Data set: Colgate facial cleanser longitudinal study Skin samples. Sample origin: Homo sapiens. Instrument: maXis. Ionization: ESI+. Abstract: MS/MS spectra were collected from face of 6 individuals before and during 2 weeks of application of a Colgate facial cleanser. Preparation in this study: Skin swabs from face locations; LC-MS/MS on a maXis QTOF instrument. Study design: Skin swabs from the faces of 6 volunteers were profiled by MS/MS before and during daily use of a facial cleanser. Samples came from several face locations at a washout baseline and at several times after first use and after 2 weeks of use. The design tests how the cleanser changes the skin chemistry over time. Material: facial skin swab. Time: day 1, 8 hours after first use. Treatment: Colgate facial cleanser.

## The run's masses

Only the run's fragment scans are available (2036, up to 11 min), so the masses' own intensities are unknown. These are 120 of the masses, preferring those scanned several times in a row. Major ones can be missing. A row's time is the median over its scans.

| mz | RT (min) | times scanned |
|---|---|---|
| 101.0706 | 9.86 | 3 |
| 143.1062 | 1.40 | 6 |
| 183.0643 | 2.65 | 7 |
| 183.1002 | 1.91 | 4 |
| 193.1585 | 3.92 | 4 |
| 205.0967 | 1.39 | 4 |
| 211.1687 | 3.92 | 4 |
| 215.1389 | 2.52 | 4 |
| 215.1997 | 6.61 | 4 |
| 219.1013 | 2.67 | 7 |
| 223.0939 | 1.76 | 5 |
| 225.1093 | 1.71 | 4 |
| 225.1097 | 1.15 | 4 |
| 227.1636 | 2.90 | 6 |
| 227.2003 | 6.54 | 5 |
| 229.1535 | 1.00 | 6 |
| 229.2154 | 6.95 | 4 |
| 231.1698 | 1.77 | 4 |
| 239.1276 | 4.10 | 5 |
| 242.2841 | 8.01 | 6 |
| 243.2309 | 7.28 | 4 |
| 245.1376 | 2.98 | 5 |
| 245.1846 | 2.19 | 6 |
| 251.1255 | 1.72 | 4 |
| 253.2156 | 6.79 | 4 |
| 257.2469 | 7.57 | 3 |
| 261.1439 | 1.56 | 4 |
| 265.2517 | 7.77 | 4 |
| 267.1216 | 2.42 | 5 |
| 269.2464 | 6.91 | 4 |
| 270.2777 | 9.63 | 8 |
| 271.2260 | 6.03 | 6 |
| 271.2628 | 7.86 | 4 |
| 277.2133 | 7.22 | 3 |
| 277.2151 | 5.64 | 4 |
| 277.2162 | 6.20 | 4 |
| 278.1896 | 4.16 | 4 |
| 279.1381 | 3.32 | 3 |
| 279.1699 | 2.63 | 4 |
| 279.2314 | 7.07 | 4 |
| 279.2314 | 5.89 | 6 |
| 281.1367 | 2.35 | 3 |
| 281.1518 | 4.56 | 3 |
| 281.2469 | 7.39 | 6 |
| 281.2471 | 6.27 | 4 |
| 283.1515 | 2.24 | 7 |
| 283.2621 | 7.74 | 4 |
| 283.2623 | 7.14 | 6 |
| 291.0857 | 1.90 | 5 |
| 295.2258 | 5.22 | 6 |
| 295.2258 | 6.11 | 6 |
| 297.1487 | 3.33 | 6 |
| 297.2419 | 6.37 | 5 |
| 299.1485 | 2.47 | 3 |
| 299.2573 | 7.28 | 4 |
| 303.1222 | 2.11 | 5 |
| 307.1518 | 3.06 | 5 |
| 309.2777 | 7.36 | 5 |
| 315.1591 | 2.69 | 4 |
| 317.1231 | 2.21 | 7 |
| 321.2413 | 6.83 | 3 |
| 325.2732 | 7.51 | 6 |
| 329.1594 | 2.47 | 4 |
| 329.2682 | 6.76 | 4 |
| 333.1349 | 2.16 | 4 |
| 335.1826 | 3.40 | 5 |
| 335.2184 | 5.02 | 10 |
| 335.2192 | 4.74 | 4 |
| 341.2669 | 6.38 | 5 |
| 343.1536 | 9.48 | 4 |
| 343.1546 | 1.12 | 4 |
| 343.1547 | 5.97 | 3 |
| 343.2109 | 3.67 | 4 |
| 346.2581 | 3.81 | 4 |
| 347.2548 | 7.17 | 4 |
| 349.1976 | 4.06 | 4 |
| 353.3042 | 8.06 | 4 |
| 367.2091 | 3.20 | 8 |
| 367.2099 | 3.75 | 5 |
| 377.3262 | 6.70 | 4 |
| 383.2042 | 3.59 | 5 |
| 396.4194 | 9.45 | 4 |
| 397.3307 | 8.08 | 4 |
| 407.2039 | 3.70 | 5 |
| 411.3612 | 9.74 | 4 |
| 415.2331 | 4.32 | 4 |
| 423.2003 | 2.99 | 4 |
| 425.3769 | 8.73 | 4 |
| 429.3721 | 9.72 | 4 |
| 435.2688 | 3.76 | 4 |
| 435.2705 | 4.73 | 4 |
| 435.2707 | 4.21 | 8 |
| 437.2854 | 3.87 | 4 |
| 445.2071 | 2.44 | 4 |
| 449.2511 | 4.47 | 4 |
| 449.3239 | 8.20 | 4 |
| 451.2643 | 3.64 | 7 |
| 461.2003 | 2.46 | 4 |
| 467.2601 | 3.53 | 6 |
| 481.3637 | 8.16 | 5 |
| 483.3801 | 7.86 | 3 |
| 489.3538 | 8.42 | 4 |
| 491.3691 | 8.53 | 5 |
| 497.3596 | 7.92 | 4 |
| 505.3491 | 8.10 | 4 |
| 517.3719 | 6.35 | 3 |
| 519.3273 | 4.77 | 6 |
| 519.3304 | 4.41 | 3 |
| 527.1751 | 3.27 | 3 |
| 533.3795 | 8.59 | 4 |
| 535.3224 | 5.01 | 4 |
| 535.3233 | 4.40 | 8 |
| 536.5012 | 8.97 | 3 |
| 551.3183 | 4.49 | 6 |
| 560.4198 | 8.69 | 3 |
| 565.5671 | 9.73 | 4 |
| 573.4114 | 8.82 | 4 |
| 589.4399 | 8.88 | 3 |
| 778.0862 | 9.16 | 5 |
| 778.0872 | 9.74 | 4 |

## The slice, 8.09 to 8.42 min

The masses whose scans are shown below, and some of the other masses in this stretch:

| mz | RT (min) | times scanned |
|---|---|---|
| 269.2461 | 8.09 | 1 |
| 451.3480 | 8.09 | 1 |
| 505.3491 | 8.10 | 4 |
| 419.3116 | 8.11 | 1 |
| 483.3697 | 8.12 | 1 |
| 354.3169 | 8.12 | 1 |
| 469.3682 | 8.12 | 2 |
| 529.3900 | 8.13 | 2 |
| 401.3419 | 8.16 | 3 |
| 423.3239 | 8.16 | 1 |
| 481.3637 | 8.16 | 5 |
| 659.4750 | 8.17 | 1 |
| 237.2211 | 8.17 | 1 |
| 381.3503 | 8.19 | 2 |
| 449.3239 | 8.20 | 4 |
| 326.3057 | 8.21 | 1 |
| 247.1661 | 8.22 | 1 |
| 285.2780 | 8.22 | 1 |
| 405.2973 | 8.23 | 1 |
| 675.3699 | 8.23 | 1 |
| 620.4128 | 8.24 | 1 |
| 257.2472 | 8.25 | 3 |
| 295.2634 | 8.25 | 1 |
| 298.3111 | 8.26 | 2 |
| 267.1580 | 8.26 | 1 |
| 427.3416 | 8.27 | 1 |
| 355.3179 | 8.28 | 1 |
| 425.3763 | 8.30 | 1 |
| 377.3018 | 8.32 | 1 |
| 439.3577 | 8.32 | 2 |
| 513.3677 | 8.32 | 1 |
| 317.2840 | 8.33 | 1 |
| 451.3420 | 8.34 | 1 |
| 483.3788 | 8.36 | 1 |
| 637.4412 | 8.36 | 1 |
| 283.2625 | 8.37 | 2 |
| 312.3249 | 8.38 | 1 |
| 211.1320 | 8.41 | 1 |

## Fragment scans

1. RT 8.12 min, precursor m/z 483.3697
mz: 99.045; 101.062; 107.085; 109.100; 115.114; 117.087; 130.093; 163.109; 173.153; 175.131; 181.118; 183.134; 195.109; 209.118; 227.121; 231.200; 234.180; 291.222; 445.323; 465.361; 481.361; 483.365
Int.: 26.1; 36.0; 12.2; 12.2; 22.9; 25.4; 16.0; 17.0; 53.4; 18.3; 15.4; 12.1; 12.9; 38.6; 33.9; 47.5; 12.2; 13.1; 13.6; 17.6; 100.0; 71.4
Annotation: Best ion formula, uncertain: C28H51O6+. This scan alone may not settle the call. Some main peaks are unassigned, so the spectrum may be mixed.

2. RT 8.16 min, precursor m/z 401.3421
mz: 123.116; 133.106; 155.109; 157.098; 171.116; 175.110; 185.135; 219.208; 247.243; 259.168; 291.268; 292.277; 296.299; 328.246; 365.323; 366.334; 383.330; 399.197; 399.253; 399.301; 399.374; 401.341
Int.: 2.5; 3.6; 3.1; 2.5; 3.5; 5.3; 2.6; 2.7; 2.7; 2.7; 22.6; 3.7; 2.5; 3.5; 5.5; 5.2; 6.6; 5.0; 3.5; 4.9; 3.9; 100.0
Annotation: Best ion formula, uncertain: C27H45O2+.
Possible structures for C27H44O2 [M+H]+ (probability):
alfacalcidol, C=C1C(=CC=C2CCCC3(C)C2CCC3C(C)CCCC(C)C)CC(O)CC1O, p=0.24
Cholesta-5,7-diene-1,3-diol, CC(C)CCCC(C)C1CCC2C3=CC=C4CC(O)CC(O)C4(C)C3CCC21C, p=0.08
CC1=C(C=CC2=CCCC3(C)C2CCC3C(C)CCCC(C)C)CC(O)CC1O, p=0.08
7-Dehydrocholesterol 5,6-oxide, CC(C)CCCC(C)C1CCC2C3=CC4OC45CC(O)CCC5(C)C3CCC21C, p=0.07
C=C1C(O)CC(=CC=C2CCCC3(C)C2CCC3C(C)CCCC(C)C)CC1O, p=0.05
none of these, p=0.48
Assigned peaks:
123.116: C9H15+
171.116: C13H15+
175.110: C12H15O+
247.243: C18H31+
259.168: C17H23O2+
291.268: C20H35O+
365.323: C27H41+
383.330: C27H43O+
401.341: C27H45O2+ precursor

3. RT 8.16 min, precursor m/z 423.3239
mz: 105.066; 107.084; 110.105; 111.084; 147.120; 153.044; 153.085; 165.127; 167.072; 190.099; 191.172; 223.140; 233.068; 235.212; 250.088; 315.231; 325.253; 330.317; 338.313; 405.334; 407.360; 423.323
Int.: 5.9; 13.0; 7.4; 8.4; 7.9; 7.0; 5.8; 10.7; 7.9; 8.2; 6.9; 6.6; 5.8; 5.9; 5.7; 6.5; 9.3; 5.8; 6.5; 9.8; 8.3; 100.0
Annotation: Best ion formula, uncertain: C29H43O2+. This scan alone may not settle the call.

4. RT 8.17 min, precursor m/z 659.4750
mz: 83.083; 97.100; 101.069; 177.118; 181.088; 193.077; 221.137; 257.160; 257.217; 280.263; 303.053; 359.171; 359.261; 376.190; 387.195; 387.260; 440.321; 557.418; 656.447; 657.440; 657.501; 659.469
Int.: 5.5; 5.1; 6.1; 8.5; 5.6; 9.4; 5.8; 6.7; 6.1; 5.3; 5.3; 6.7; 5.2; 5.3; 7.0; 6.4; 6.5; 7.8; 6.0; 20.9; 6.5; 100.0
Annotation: Best ion formula, uncertain: C34H68NaO10+. This ion alone may not settle the call.

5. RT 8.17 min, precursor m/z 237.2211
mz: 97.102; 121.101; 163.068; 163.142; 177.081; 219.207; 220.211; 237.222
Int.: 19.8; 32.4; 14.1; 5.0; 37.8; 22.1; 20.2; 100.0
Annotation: Best ion formula, uncertain: C16H29O+.

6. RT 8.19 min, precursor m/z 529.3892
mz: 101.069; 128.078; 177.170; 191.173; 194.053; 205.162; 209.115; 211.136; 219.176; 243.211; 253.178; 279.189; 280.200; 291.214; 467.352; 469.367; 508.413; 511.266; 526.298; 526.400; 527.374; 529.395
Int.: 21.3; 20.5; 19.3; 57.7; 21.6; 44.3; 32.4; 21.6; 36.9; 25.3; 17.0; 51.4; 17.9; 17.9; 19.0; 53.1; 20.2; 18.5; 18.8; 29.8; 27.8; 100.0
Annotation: Losses from the precursor: C2H4O2 to 469.367.

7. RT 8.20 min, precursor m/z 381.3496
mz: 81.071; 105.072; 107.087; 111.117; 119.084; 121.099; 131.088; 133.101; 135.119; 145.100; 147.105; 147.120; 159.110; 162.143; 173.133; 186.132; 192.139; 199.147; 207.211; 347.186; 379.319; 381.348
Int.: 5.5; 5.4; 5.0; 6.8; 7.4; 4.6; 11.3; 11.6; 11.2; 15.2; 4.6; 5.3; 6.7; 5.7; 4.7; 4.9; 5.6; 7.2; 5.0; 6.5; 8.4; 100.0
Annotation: Best ion formula, uncertain: C28H45+.

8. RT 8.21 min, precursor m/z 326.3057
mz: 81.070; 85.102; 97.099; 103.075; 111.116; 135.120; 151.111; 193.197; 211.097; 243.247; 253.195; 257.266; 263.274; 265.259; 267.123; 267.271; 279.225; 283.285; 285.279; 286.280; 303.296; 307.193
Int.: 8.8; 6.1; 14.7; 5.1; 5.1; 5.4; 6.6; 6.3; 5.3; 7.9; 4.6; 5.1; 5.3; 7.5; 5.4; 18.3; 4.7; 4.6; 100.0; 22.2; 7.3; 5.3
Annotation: Best ion formula, uncertain: C20H40NO2+.
Assigned peaks:
81.070: C6H9+
85.102: C6H13+
103.075: C5H11O2+
111.116: C8H15+
151.111: C10H15O+
263.274: C19H35+
285.279: C18H37O2+

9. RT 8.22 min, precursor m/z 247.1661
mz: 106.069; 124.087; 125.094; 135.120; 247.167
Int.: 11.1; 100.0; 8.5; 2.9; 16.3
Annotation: Ion formula C12H19N6+; adduct and structure open. This scan alone may not settle the call.
Assigned peaks:
124.087: C6H10N3+
247.167: C12H19N6+ precursor

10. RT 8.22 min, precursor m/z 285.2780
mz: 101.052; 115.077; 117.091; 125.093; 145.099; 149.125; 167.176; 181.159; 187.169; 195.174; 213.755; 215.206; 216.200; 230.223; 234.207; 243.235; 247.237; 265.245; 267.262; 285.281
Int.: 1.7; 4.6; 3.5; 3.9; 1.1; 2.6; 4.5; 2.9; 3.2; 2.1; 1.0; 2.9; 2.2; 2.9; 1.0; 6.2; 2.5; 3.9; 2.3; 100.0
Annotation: Ion formula C18H37O2+; adduct and structure open. This scan alone may not settle the call.

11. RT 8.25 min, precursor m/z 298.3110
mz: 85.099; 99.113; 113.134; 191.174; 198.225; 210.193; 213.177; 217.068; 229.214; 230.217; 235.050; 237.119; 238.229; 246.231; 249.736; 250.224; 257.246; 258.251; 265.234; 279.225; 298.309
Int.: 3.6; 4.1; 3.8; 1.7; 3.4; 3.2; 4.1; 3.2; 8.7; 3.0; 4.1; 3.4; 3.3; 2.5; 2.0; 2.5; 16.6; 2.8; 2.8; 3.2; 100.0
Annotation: Ion formula C19H40NO+; adduct and structure open. This scan alone may not settle the call.

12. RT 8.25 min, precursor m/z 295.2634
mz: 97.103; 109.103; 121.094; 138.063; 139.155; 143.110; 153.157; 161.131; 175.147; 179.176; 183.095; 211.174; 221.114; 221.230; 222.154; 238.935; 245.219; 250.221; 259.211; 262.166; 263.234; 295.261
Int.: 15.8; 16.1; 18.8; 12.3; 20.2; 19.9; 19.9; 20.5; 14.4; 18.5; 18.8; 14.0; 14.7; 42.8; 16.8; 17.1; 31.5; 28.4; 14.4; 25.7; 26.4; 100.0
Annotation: Best ion formula, uncertain: C19H35O2+. This scan alone may not settle the call. Some main peaks are unassigned, so the spectrum may be mixed.

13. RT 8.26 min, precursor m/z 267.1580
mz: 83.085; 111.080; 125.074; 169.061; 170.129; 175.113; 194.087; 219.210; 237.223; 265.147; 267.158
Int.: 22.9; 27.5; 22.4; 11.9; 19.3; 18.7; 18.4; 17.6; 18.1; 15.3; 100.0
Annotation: Best ion formula, uncertain: C15H23O4+.

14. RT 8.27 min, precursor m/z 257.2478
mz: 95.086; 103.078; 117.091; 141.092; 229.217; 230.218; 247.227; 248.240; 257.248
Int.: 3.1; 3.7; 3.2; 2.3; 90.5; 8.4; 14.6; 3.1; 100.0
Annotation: [M+H]+ of C16H32O2; a weak lead is Ethyl myristate, CCCCCCCCCCCCCC(=O)OCC or something close to it.
Assigned peaks:
229.217: C14H29O2+
257.248: C16H33O2+ precursor

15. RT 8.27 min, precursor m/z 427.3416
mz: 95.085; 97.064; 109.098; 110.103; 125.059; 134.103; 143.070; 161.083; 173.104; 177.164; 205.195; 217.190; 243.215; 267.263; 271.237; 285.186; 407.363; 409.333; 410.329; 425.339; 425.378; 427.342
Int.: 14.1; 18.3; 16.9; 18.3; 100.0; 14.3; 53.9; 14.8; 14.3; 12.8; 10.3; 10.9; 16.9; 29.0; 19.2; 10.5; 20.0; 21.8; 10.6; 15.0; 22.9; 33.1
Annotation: Best ion formula, uncertain: C25H47O5+.
Possible structures for C25H46O5 [M+H]+ (probability):
7-octadecanoyloxy-7-oxoheptanoic acid, CCCCCCCCCCCCCCCCCC(=O)OC(=O)CCCCCC(=O)O, p=0.04
(2-hydroxy-3-prop-2-enoyloxybutyl) octadecanoate, C=CC(=O)OC(C)C(O)COC(=O)CCCCCCCCCCCCCCCCC, p=0.04
none of these, p=0.92
Assigned peaks:
95.085: C7H11+
97.064: C6H9O+
125.059: C7H9O2+
143.070: C7H11O3+
177.164: C13H21+
205.195: C15H25+
409.333: C25H45O4+
427.342: C25H47O5+ precursor

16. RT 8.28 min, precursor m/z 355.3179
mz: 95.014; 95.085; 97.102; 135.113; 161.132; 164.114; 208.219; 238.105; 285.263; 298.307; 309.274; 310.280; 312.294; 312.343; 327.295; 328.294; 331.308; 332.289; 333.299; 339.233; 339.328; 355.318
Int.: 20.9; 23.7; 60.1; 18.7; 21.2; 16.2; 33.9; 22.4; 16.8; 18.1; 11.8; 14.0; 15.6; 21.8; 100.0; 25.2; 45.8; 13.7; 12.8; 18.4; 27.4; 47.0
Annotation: Best ion formula, uncertain: C22H43O3+. This scan alone may not settle the call.

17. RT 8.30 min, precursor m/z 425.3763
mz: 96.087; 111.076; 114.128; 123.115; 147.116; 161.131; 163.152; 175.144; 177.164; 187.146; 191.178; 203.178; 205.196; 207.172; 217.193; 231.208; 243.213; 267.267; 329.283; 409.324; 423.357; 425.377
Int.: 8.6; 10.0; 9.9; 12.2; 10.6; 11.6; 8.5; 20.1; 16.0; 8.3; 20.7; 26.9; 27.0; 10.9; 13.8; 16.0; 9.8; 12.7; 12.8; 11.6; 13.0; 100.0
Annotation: Ion formula C30H49O+; adduct and structure open.

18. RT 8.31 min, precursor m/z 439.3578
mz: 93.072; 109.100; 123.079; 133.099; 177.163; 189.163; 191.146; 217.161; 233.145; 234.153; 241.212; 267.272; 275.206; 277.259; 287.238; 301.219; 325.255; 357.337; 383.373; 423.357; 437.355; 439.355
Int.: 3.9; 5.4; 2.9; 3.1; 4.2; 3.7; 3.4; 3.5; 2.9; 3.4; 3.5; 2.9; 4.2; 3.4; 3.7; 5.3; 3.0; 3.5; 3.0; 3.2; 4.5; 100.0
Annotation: Best ion formula, uncertain: C30H47O2+.

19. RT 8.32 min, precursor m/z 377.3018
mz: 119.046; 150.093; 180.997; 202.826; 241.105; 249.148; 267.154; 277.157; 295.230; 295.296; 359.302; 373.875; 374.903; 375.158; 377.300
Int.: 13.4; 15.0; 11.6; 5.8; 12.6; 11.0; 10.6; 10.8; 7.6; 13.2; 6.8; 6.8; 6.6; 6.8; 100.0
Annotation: Best ion formula, uncertain: C22H42NaO3+. This ion alone may not settle the call.

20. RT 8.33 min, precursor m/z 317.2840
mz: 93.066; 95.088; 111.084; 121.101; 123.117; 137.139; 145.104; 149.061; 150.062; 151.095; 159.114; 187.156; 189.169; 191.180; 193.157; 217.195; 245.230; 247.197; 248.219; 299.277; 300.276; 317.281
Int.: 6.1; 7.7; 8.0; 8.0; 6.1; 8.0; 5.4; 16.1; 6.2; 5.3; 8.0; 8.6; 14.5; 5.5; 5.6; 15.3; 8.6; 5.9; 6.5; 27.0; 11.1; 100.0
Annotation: Best ion formula, uncertain: C22H37O+.

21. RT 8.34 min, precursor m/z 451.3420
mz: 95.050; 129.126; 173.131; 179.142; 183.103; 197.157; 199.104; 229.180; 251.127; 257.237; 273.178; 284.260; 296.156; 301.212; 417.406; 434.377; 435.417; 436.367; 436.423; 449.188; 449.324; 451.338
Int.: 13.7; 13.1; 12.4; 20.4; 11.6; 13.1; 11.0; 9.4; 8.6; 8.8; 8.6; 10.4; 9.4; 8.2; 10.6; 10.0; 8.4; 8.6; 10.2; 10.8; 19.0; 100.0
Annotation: Best ion formula, uncertain: C27H47O5+.

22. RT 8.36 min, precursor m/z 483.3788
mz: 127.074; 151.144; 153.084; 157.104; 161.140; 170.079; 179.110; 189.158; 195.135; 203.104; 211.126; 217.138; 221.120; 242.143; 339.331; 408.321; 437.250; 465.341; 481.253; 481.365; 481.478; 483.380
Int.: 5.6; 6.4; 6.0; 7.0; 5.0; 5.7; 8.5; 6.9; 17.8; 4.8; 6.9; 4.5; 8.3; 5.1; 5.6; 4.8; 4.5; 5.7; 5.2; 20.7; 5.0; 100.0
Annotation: Best ion formula, uncertain: C30H52NaO3+. This spectrum alone may not be enough to confirm it.

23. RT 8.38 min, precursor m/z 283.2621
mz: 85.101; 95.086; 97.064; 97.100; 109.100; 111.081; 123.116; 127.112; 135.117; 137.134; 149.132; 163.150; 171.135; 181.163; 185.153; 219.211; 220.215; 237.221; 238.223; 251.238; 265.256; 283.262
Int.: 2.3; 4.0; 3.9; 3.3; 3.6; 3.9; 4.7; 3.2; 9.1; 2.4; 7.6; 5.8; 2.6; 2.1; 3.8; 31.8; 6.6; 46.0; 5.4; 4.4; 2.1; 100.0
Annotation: C18H35O2+; most likely C18H34O2 as [M+H]+. No structure assigned.
Assigned peaks:
85.101: C6H13+
95.086: C7H11+
97.064: C6H9O+
97.100: C7H13+
109.100: C8H13+
111.081: C7H11O+
123.116: C9H15+
127.112: C8H15O+
135.117: C10H15+
149.132: C11H17+
185.153: C11H21O2+
219.211: C16H27+
237.221: C16H29O+
251.238: C17H31O+
283.262: C18H35O2+ precursor

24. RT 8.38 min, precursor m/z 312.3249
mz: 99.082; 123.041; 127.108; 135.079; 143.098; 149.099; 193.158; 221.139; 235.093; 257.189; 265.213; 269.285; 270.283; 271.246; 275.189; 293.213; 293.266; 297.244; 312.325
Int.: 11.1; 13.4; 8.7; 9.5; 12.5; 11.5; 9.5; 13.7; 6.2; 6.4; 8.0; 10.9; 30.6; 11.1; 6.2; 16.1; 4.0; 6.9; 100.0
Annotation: Best ion formula, uncertain: C20H42NO+. This scan alone may not settle the call.

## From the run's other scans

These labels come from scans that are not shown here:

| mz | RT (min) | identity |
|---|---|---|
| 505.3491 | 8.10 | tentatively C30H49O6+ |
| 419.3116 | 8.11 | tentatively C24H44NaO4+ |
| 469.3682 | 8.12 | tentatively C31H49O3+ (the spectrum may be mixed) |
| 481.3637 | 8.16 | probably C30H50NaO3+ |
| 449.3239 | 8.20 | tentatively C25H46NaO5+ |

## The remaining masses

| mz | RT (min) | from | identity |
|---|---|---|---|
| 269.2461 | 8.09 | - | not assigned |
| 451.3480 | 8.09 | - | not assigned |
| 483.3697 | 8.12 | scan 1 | tentatively C28H51O6+ (the spectrum may be mixed) |
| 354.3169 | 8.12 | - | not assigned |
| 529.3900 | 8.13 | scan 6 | not assigned |
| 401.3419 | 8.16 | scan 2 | tentatively C27H45O2+ |
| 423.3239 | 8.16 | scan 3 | tentatively C29H43O2+ |
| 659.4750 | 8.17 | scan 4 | tentatively C34H68NaO10+ |
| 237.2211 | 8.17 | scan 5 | tentatively C16H29O+ |
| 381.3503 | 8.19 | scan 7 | tentatively C28H45+ |
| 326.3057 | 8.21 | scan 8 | tentatively C20H40NO2+ |
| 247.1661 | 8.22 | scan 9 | probably C12H19N6+ |
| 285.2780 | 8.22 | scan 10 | probably C18H37O2+ |
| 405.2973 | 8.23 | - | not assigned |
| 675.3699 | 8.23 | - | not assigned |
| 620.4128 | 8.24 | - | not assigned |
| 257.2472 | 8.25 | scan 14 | tentatively Ethyl myristate or an isomer, C16H32O2 [M+H]+ |
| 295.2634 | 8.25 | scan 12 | tentatively C19H35O2+ (the spectrum may be mixed) |
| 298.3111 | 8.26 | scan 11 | probably C19H40NO+ |
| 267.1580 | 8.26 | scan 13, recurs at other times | tentatively C15H23O4+ (perhaps background, or a peak's tail) |
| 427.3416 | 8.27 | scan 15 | tentatively C25H47O5+ |
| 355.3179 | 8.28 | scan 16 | tentatively C22H43O3+ |
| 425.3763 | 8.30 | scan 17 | probably C30H49O+ |
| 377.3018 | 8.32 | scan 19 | tentatively C22H42NaO3+ |
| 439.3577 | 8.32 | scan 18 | tentatively C30H47O2+ |
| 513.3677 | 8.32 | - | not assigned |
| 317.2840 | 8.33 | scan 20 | tentatively C22H37O+ |
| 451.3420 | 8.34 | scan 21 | tentatively C27H47O5+ |
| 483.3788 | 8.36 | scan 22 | tentatively C30H52NaO3+ |
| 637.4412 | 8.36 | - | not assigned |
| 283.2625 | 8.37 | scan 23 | probably C18H34O2 [M+H]+ |
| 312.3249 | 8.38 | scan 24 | tentatively C20H42NO+ |
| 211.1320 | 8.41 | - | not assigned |